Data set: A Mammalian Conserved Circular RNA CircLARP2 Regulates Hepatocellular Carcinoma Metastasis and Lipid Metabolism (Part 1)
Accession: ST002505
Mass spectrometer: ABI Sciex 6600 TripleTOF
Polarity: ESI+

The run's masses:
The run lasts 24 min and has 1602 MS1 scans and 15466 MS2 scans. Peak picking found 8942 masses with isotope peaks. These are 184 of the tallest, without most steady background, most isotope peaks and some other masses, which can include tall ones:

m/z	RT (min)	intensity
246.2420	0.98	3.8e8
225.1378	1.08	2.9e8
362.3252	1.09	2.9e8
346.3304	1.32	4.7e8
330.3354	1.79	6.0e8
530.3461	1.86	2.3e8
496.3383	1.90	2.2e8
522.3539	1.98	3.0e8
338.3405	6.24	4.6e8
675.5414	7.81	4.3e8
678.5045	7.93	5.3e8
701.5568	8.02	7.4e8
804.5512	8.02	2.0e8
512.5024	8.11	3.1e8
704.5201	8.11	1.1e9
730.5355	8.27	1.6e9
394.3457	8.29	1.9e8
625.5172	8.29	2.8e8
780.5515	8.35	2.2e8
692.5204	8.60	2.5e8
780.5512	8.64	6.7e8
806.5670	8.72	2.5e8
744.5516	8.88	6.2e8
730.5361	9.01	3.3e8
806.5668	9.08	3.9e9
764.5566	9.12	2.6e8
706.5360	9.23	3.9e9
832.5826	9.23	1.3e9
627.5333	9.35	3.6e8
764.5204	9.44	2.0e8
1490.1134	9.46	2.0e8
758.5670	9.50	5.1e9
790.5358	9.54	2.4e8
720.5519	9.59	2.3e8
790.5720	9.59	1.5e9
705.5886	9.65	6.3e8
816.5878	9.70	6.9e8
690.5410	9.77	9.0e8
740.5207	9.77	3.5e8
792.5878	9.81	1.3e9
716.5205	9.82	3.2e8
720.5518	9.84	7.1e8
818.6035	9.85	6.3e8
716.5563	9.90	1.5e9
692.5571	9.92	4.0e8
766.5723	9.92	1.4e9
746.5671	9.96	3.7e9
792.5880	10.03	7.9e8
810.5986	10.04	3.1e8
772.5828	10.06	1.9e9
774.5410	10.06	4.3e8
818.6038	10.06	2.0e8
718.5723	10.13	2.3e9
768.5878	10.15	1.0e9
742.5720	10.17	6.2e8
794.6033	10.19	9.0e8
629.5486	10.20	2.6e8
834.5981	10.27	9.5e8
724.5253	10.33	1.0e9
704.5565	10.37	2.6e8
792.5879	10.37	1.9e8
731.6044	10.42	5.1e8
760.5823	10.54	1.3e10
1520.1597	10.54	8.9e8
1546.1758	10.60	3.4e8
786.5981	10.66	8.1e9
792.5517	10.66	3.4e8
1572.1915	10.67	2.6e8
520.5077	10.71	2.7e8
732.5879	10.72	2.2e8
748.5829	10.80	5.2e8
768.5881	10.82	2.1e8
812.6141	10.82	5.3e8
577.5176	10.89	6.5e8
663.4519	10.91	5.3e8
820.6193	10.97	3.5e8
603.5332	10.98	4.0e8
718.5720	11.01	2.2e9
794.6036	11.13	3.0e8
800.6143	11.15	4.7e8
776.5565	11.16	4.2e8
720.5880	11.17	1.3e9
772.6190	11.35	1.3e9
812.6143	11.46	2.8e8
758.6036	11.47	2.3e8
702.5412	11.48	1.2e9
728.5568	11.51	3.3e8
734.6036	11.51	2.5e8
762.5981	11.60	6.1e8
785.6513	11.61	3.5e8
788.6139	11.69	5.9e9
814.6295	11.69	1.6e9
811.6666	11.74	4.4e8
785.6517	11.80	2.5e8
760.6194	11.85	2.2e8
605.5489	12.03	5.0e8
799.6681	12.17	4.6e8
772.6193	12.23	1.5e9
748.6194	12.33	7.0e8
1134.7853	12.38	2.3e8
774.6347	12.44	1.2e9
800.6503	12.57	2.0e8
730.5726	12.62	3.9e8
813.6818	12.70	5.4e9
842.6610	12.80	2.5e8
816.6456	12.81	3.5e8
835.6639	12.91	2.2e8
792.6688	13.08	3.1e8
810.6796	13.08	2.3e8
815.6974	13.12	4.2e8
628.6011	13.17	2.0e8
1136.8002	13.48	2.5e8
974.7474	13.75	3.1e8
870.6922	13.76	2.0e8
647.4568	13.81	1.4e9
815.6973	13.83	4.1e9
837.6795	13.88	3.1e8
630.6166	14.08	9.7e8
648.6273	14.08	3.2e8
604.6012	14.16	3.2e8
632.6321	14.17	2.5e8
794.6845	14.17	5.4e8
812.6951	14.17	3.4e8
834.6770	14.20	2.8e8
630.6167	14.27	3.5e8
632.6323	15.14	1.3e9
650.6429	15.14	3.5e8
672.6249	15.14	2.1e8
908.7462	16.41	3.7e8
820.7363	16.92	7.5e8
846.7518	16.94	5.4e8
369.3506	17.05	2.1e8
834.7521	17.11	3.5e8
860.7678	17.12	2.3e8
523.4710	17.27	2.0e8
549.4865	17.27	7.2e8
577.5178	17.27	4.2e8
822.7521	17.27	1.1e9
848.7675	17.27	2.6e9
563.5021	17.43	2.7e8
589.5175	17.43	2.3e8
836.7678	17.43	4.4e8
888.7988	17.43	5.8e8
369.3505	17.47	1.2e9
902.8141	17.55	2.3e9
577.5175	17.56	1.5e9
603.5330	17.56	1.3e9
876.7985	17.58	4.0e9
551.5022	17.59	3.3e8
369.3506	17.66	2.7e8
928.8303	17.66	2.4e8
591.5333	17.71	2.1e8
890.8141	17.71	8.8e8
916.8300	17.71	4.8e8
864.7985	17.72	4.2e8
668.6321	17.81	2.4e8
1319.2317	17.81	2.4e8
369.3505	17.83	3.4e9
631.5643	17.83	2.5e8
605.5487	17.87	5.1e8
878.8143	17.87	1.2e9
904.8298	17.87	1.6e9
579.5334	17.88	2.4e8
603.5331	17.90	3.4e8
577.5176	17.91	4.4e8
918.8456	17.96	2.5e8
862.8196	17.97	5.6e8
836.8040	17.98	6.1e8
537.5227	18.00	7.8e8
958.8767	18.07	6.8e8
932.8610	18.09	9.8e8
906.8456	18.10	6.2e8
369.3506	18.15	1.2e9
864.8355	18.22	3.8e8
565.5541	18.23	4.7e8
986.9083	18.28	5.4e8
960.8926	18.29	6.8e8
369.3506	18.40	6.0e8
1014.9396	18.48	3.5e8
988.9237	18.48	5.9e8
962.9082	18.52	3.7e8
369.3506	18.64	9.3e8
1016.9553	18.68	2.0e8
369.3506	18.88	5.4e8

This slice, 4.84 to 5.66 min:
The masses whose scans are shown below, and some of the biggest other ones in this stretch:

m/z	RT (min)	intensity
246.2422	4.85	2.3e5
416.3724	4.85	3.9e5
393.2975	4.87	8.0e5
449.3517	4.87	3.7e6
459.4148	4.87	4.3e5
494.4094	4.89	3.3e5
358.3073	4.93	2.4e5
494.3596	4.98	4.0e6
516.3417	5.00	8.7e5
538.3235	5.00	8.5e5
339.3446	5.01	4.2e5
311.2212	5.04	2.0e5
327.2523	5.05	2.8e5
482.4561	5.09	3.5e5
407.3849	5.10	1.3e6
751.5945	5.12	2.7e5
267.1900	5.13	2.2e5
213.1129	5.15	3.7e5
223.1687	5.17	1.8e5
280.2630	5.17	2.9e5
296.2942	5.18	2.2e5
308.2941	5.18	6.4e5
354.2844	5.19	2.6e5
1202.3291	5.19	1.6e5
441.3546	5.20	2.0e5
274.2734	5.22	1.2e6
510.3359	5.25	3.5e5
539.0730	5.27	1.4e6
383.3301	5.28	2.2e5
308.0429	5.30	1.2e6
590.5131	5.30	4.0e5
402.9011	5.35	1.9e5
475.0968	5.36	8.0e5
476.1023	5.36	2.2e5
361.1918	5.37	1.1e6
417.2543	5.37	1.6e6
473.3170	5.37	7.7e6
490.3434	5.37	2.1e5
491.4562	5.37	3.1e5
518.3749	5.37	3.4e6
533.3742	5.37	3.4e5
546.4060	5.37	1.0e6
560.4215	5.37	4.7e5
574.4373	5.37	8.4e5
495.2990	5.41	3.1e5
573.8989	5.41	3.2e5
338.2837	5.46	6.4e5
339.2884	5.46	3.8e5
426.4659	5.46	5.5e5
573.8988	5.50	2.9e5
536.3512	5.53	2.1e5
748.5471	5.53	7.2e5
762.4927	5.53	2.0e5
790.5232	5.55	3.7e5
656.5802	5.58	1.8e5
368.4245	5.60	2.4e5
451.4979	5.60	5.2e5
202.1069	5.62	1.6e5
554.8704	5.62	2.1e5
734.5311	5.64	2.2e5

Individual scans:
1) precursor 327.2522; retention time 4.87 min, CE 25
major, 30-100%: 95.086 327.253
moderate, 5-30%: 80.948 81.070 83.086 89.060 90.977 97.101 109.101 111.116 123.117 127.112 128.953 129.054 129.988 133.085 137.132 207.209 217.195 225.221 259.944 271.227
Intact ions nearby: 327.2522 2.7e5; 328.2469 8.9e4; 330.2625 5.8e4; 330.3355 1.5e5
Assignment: The ion is C19H35O4+.
Peaks:
- 327.253 precursor
- 271.227 C16H31O3+
- 225.221 C15H29O+
- 217.195 C16H25+
- 137.132 C10H17+
- 129.054 C6H9O3+
- 127.112 C8H15O+
- 123.117 C9H15+
- 111.116 C8H15+
- 109.101 C8H13+
- 97.101 C7H13+
- 95.086 C7H11+
- 83.086 C6H11+
- 81.070 C6H9+

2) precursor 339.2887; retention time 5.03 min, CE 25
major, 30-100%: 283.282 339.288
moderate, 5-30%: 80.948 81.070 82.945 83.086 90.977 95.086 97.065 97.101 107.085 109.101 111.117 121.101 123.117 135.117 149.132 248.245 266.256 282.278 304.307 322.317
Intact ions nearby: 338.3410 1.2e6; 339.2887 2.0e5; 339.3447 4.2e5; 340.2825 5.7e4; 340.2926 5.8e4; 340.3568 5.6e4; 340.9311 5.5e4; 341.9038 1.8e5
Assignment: The ion is C21H39O3+. Likely class: Glycerolipids. The spectrum may be mixed.
Peaks:
- 339.288 precursor
- 149.132 C11H17+
- 135.117 C10H15+
- 123.117 C9H15+
- 121.101 C9H13+
- 111.117 C8H15+
- 109.101 C8H13+
- 107.085 C8H11+
- 97.101 C7H13+
- 97.065 C6H9O+
- 95.086 C7H11+
- 83.086 C6H11+
- 81.070 C6H9+

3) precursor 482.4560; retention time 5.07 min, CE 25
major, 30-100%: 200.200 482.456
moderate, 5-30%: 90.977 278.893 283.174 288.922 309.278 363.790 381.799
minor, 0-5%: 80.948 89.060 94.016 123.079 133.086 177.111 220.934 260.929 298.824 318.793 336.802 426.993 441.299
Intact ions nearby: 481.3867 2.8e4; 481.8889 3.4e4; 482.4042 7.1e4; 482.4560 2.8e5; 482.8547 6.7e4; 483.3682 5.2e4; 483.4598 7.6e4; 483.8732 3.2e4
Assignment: Tentative composition C30H60NO3+. The call may need more than this one scan.
Peaks:
- 482.456 precursor
- 309.278 C20H37O2+
- 200.200 C12H26NO+

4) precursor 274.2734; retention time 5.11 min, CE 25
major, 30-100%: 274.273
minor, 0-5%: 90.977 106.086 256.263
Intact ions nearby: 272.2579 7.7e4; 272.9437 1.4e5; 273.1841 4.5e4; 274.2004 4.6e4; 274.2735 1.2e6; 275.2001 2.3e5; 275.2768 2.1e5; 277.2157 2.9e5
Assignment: The ion is C16H36NO2+.
Peaks:
- 274.273 precursor
- 256.263 C16H34NO+
- 106.086 C4H12NO2+

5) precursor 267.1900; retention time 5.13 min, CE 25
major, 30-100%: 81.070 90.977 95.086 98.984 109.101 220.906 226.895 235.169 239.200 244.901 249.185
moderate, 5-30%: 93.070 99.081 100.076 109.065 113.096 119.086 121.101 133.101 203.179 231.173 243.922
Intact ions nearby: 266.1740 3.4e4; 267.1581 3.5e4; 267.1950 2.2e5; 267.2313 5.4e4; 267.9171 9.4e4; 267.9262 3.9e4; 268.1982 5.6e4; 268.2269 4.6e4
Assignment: Low-mass fragments fit 133.101 C10H13+, 121.101 C9H13+, 119.086 C9H11+, 109.101 C8H13+, 95.086 C7H11+, 93.070 C7H9+, 81.070 C6H9+. No confident formula. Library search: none.

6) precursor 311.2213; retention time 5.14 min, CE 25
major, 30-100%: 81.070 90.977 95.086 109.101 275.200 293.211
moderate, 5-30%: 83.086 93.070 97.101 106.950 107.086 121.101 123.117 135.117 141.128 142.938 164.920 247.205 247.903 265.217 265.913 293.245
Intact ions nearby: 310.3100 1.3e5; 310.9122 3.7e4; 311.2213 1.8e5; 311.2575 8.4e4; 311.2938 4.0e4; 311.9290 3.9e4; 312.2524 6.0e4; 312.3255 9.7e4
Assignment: Tentative composition C18H31O4+.
Peaks:
- 293.211 C18H29O3+
- 275.200 C18H27O2+
- 265.217 C17H29O2+
- 247.205 C17H27O+
- 141.128 C9H17O+
- 135.117 C10H15+
- 123.117 C9H15+
- 121.101 C9H13+
- 109.101 C8H13+
- 107.086 C8H11+
- 97.101 C7H13+
- 95.086 C7H11+
- 93.070 C7H9+
- 83.086 C6H11+
- 81.070 C6H9+

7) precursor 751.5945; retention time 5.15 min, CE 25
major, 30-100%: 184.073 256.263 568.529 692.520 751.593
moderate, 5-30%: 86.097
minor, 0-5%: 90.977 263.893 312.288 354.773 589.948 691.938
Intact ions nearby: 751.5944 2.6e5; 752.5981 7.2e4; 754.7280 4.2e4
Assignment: A weak lead: SM 35:0;O4, C40H83N2O8P, [M+H]+.
Peaks:
- 751.593 precursor
- 568.529 C35H70NO4+
- 256.263 C16H34NO+
- 184.073 C5H15NO4P+
- 86.097 C5H12N+

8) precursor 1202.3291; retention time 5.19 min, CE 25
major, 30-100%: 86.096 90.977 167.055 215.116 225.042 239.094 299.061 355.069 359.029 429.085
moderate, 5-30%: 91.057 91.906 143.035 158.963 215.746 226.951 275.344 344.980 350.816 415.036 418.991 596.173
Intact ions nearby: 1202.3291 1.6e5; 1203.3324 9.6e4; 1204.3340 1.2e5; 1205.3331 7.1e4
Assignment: Reads as siloxane background ion.

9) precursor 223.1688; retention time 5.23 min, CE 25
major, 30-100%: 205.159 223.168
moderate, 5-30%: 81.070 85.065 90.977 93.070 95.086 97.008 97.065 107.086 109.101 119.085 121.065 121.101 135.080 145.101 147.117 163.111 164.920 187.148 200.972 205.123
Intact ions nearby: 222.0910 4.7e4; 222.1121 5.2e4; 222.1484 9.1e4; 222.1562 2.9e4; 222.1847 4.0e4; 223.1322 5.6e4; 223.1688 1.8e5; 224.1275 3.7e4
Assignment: Losses from the precursor: H2O to 205.159, 2 H2O to 187.148. Low-mass fragments fit 163.111 C11H15O+, 147.117 C11H15+, 135.080 C9H11O+, 121.101 C9H13+, 121.065 C8H9O+, 119.085 C9H11+, 109.101 C8H13+, 107.086 C8H11+, 97.065 C6H9O+, 95.086 C7H11+, 93.070 C7H9+, 85.065 C5H9O+, 81.070 C6H9+. No confident formula. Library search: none.

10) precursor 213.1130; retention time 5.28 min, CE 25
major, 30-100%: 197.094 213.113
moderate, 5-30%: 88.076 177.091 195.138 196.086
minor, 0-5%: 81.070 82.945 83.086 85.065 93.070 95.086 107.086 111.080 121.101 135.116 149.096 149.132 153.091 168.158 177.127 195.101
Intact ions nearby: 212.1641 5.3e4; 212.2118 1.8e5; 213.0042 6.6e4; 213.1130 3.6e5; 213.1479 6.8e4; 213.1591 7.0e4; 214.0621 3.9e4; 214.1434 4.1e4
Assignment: Likely formula C12H12N4 ([M+H]+, ion C12H13N4+).
Candidates for C12H12N4 [M+H]+, with the chance of each:
- carbazole-3,6,9-triamine, Nc1ccc2c(c1)c1cc(N)ccc1n2N 0.13
- carbazole-2,7,9-triamine, Nc1ccc2c3ccc(N)cc3n(N)c2c1 0.10
- 5,10-dihydrophenazine-2,8-diamine, Nc1ccc2c(c1)Nc1cc(N)ccc1N2 0.05
- biphenylene-2,3,6,7-tetramine, Nc1cc2c(cc1N)-c1cc(N)c(N)cc1-2 0.05
- not listed 0.67
Peaks:
- 213.113 precursor
- 197.094 C12H11N3+•
- 196.086 C12H10N3+
- 107.086 C8H11+

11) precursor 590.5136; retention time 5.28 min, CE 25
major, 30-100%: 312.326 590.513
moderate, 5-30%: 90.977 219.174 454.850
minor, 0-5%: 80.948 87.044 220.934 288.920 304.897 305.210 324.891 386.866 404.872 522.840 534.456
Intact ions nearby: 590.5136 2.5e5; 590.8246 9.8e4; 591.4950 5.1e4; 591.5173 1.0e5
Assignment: Formula candidates: C37H68NO4+ 0.57. Under C37H68NO4+: fragments: 312.326 C20H42NO+, 219.174 C15H23O+. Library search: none.

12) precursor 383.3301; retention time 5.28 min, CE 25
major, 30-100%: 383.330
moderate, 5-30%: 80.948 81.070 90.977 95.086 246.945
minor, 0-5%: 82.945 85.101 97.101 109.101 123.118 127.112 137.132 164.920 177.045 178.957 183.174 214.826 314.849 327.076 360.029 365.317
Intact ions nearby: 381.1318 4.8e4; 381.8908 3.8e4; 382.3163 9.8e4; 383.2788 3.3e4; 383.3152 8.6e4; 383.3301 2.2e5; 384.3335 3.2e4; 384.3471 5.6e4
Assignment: Tentative composition C27H43O+. The call may need more than this one scan.

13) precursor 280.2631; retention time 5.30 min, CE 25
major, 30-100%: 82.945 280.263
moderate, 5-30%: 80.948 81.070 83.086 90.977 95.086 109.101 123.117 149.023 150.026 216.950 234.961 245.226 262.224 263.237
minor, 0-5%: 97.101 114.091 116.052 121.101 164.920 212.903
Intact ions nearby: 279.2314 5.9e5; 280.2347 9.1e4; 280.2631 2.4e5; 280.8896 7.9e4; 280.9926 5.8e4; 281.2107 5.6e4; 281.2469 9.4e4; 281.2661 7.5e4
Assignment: The ion is C18H34NO+. Another ion of the same compound would help confirm this.

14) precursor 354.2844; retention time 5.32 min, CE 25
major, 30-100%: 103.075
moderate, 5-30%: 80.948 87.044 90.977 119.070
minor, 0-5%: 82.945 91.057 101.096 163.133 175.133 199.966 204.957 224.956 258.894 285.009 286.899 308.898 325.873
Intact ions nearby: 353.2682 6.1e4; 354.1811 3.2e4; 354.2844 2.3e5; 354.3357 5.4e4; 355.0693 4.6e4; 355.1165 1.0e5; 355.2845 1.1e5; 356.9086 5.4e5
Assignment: Low-mass fragments fit 119.070 C5H11O3+, 103.075 C5H11O2+, 87.044 C4H7O2+. No confident formula. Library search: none.

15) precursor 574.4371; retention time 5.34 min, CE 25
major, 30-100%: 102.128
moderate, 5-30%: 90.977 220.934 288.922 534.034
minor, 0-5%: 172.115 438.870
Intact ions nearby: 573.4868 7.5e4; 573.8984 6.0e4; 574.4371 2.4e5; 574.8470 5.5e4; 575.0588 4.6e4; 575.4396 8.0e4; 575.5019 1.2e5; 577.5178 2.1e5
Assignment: Low-mass fragments fit 102.128 C6H16N+. Formula candidates: C35H61NO3P+ 0.17. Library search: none.

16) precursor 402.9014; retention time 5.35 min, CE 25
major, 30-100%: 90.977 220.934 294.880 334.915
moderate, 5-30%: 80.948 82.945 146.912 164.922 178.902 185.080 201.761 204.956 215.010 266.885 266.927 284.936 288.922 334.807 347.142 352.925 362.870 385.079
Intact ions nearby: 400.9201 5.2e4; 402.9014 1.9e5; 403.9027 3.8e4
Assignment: Reads as inorganic or metal-containing ion.

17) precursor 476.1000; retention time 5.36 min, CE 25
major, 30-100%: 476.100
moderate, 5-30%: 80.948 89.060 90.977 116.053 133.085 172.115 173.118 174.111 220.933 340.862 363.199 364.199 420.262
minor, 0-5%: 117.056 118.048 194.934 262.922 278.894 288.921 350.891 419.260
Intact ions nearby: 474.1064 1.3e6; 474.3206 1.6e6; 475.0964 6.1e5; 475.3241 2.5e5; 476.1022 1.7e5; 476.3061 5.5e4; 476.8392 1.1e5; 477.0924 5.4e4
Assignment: Low-mass fragments fit 89.060 C4H9O2+. Often a marker: 89.060 (polyethylene glycol unit); isomers are possible. No confident formula. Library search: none.

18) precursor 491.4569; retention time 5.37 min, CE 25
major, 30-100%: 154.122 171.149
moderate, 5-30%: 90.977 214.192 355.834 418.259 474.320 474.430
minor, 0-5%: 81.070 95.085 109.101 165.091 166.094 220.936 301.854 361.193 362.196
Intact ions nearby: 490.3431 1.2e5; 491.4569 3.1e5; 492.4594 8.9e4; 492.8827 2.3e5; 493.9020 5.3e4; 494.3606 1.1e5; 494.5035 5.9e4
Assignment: Likely formula C31H58N2O2 ([M+H]+, ion C31H59N2O2+).
Peaks:
- 474.430 C31H56NO2+
- 171.149 C9H19N2O+
- 165.091 C10H13O2+
- 154.122 C9H16NO+

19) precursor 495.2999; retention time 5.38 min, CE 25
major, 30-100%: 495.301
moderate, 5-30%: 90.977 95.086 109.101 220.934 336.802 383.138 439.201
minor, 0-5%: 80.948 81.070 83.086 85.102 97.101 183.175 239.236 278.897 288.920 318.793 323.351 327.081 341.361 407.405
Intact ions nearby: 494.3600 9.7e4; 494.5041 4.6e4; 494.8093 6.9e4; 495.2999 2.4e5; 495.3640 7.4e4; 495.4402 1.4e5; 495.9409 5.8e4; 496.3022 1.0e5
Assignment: Tentative composition C29H45NaO3P+. Another ion of the same compound would help confirm this. The spectrum may be mixed.

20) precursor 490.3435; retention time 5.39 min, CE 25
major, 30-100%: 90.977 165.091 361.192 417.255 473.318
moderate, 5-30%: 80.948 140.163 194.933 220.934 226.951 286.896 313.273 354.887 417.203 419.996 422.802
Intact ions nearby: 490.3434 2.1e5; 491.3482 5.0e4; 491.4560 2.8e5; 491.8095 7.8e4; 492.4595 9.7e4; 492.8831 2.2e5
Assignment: Elutes with scan 19, and the two masses fit one molecule, C29H45O3P, as [M+Na]+ there and [M+NH4]+ here. So this ion is probably C29H49NO3P+.

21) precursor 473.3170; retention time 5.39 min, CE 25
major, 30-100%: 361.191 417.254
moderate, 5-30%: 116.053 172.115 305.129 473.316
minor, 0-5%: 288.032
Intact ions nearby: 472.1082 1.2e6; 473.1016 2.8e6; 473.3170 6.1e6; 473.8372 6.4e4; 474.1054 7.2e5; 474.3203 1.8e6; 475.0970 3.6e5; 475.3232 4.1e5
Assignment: Appears at about the same time as scan 19, and together they fit one molecule, C29H45O3P, as [M+Na]+ there and [M+H]+ here. The ion is then C29H46O3P+.

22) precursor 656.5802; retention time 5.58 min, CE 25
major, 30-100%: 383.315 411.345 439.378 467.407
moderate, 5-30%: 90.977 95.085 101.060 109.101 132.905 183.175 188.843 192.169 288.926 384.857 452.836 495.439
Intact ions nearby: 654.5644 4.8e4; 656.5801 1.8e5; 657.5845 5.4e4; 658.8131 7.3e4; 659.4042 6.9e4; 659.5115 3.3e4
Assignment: [M+NH4]+ of TG 36:0, C39H74O6 (rule-based lipid annotation).
Peaks:
- 439.378 C27H51O4+
- 383.315 C23H43O4+
- 183.175 C12H23O+
- 109.101 C8H13+
- 101.060 C5H9O2+
- 95.085 C7H11+

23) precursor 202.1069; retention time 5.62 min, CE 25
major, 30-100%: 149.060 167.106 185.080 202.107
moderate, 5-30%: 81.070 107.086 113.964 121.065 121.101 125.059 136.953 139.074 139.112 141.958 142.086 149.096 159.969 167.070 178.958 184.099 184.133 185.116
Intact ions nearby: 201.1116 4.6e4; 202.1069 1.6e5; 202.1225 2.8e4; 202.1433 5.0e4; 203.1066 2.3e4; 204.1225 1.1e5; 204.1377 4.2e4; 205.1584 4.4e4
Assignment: The ion is C9H16NO4+.
Peaks:
- 202.107 precursor
- 185.080 C9H13O4+
- 167.070 C9H11O3+
- 149.060 C9H9O2+
- 139.074 C8H11O2+
- 125.059 C7H9O2+
- 121.065 C8H9O+
- 107.086 C8H11+
- 81.070 C6H9+

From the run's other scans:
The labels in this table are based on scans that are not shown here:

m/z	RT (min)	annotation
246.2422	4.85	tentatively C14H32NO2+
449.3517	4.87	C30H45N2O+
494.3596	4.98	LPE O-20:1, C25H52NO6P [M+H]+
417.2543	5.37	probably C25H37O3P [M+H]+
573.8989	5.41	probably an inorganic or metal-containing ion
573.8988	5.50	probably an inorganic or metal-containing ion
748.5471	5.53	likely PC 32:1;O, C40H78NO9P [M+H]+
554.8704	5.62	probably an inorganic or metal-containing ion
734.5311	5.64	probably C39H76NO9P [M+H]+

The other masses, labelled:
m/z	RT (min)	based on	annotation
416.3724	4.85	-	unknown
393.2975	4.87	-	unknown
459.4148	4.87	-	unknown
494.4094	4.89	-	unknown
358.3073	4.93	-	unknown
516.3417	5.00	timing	probably [M+Na]+ of the molecule that gives 494.3596 (LPE O-20:1)
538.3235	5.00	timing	probably [M+2Na-H]+ of the molecule that gives 494.3596 (LPE O-20:1)
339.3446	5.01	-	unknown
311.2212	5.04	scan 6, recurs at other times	tentatively C18H31O4+ (perhaps background, or a peak's tail)
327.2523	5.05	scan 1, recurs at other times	C19H35O4+ (perhaps background, or a peak's tail)
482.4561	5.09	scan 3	tentatively C30H60NO3+
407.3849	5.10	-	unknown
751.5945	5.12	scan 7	tentatively SM 35:0;O4, C40H83N2O8P [M+H]+
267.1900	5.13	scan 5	unknown
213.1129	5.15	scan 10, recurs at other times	probably C12H12N4 [M+H]+ (perhaps background, or a peak's tail)
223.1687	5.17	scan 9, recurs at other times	unknown (perhaps background, or a peak's tail)
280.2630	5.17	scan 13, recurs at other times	probably C18H34NO+ (perhaps background, or a peak's tail)
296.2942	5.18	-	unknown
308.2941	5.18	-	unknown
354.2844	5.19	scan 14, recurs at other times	unknown (perhaps background, or a peak's tail)
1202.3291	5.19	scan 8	probably a siloxane background ion
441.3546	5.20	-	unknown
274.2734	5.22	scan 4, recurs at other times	C16H36NO2+ (perhaps background, or a peak's tail)
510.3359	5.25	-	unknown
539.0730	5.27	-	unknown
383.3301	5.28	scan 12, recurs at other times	tentatively C27H43O+ (perhaps background, or a peak's tail)
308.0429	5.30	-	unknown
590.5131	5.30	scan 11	unknown
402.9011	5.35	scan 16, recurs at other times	probably an inorganic or metal-containing ion (perhaps background, or a peak's tail)
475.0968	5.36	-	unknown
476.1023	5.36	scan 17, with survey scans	probably an isotope peak of 475.0968
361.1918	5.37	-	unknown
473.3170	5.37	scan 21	tentatively C29H46O3P+, which with 495.2990 and 490.3434 fits [M+H]+ of C29H45O3P
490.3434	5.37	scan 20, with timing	probably [M+NH4]+ of the molecule that gives 473.3170 (tentatively C29H45O3P)
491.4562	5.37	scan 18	probably C31H58N2O2 [M+H]+
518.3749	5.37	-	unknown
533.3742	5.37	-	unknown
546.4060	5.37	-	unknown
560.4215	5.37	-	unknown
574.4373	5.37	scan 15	unknown
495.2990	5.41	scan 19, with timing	probably [M+Na]+ of the molecule that gives 473.3170 (tentatively C29H45O3P)
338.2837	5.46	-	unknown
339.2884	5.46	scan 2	C21H39O3+ (the spectrum may be mixed)
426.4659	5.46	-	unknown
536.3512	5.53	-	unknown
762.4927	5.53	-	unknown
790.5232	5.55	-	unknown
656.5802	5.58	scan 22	TG 36:0, C39H74O6 [M+NH4]+
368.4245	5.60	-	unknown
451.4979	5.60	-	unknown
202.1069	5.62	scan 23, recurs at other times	C9H16NO4+ (perhaps background, or a peak's tail)

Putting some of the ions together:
- At 4.98 min, 3 masses probably come from one molecule, LPE O-20:1 (C25H52NO6P): 494.3596 [M+H]+, 516.3417 [M+Na]+ and 538.3235 [M+2Na-H]+.
- At 5.37 min, 3 masses probably come from one molecule, C29H45O3P: 473.3170 [M+H]+, 495.2990 [M+Na]+ and 490.3434 [M+NH4]+.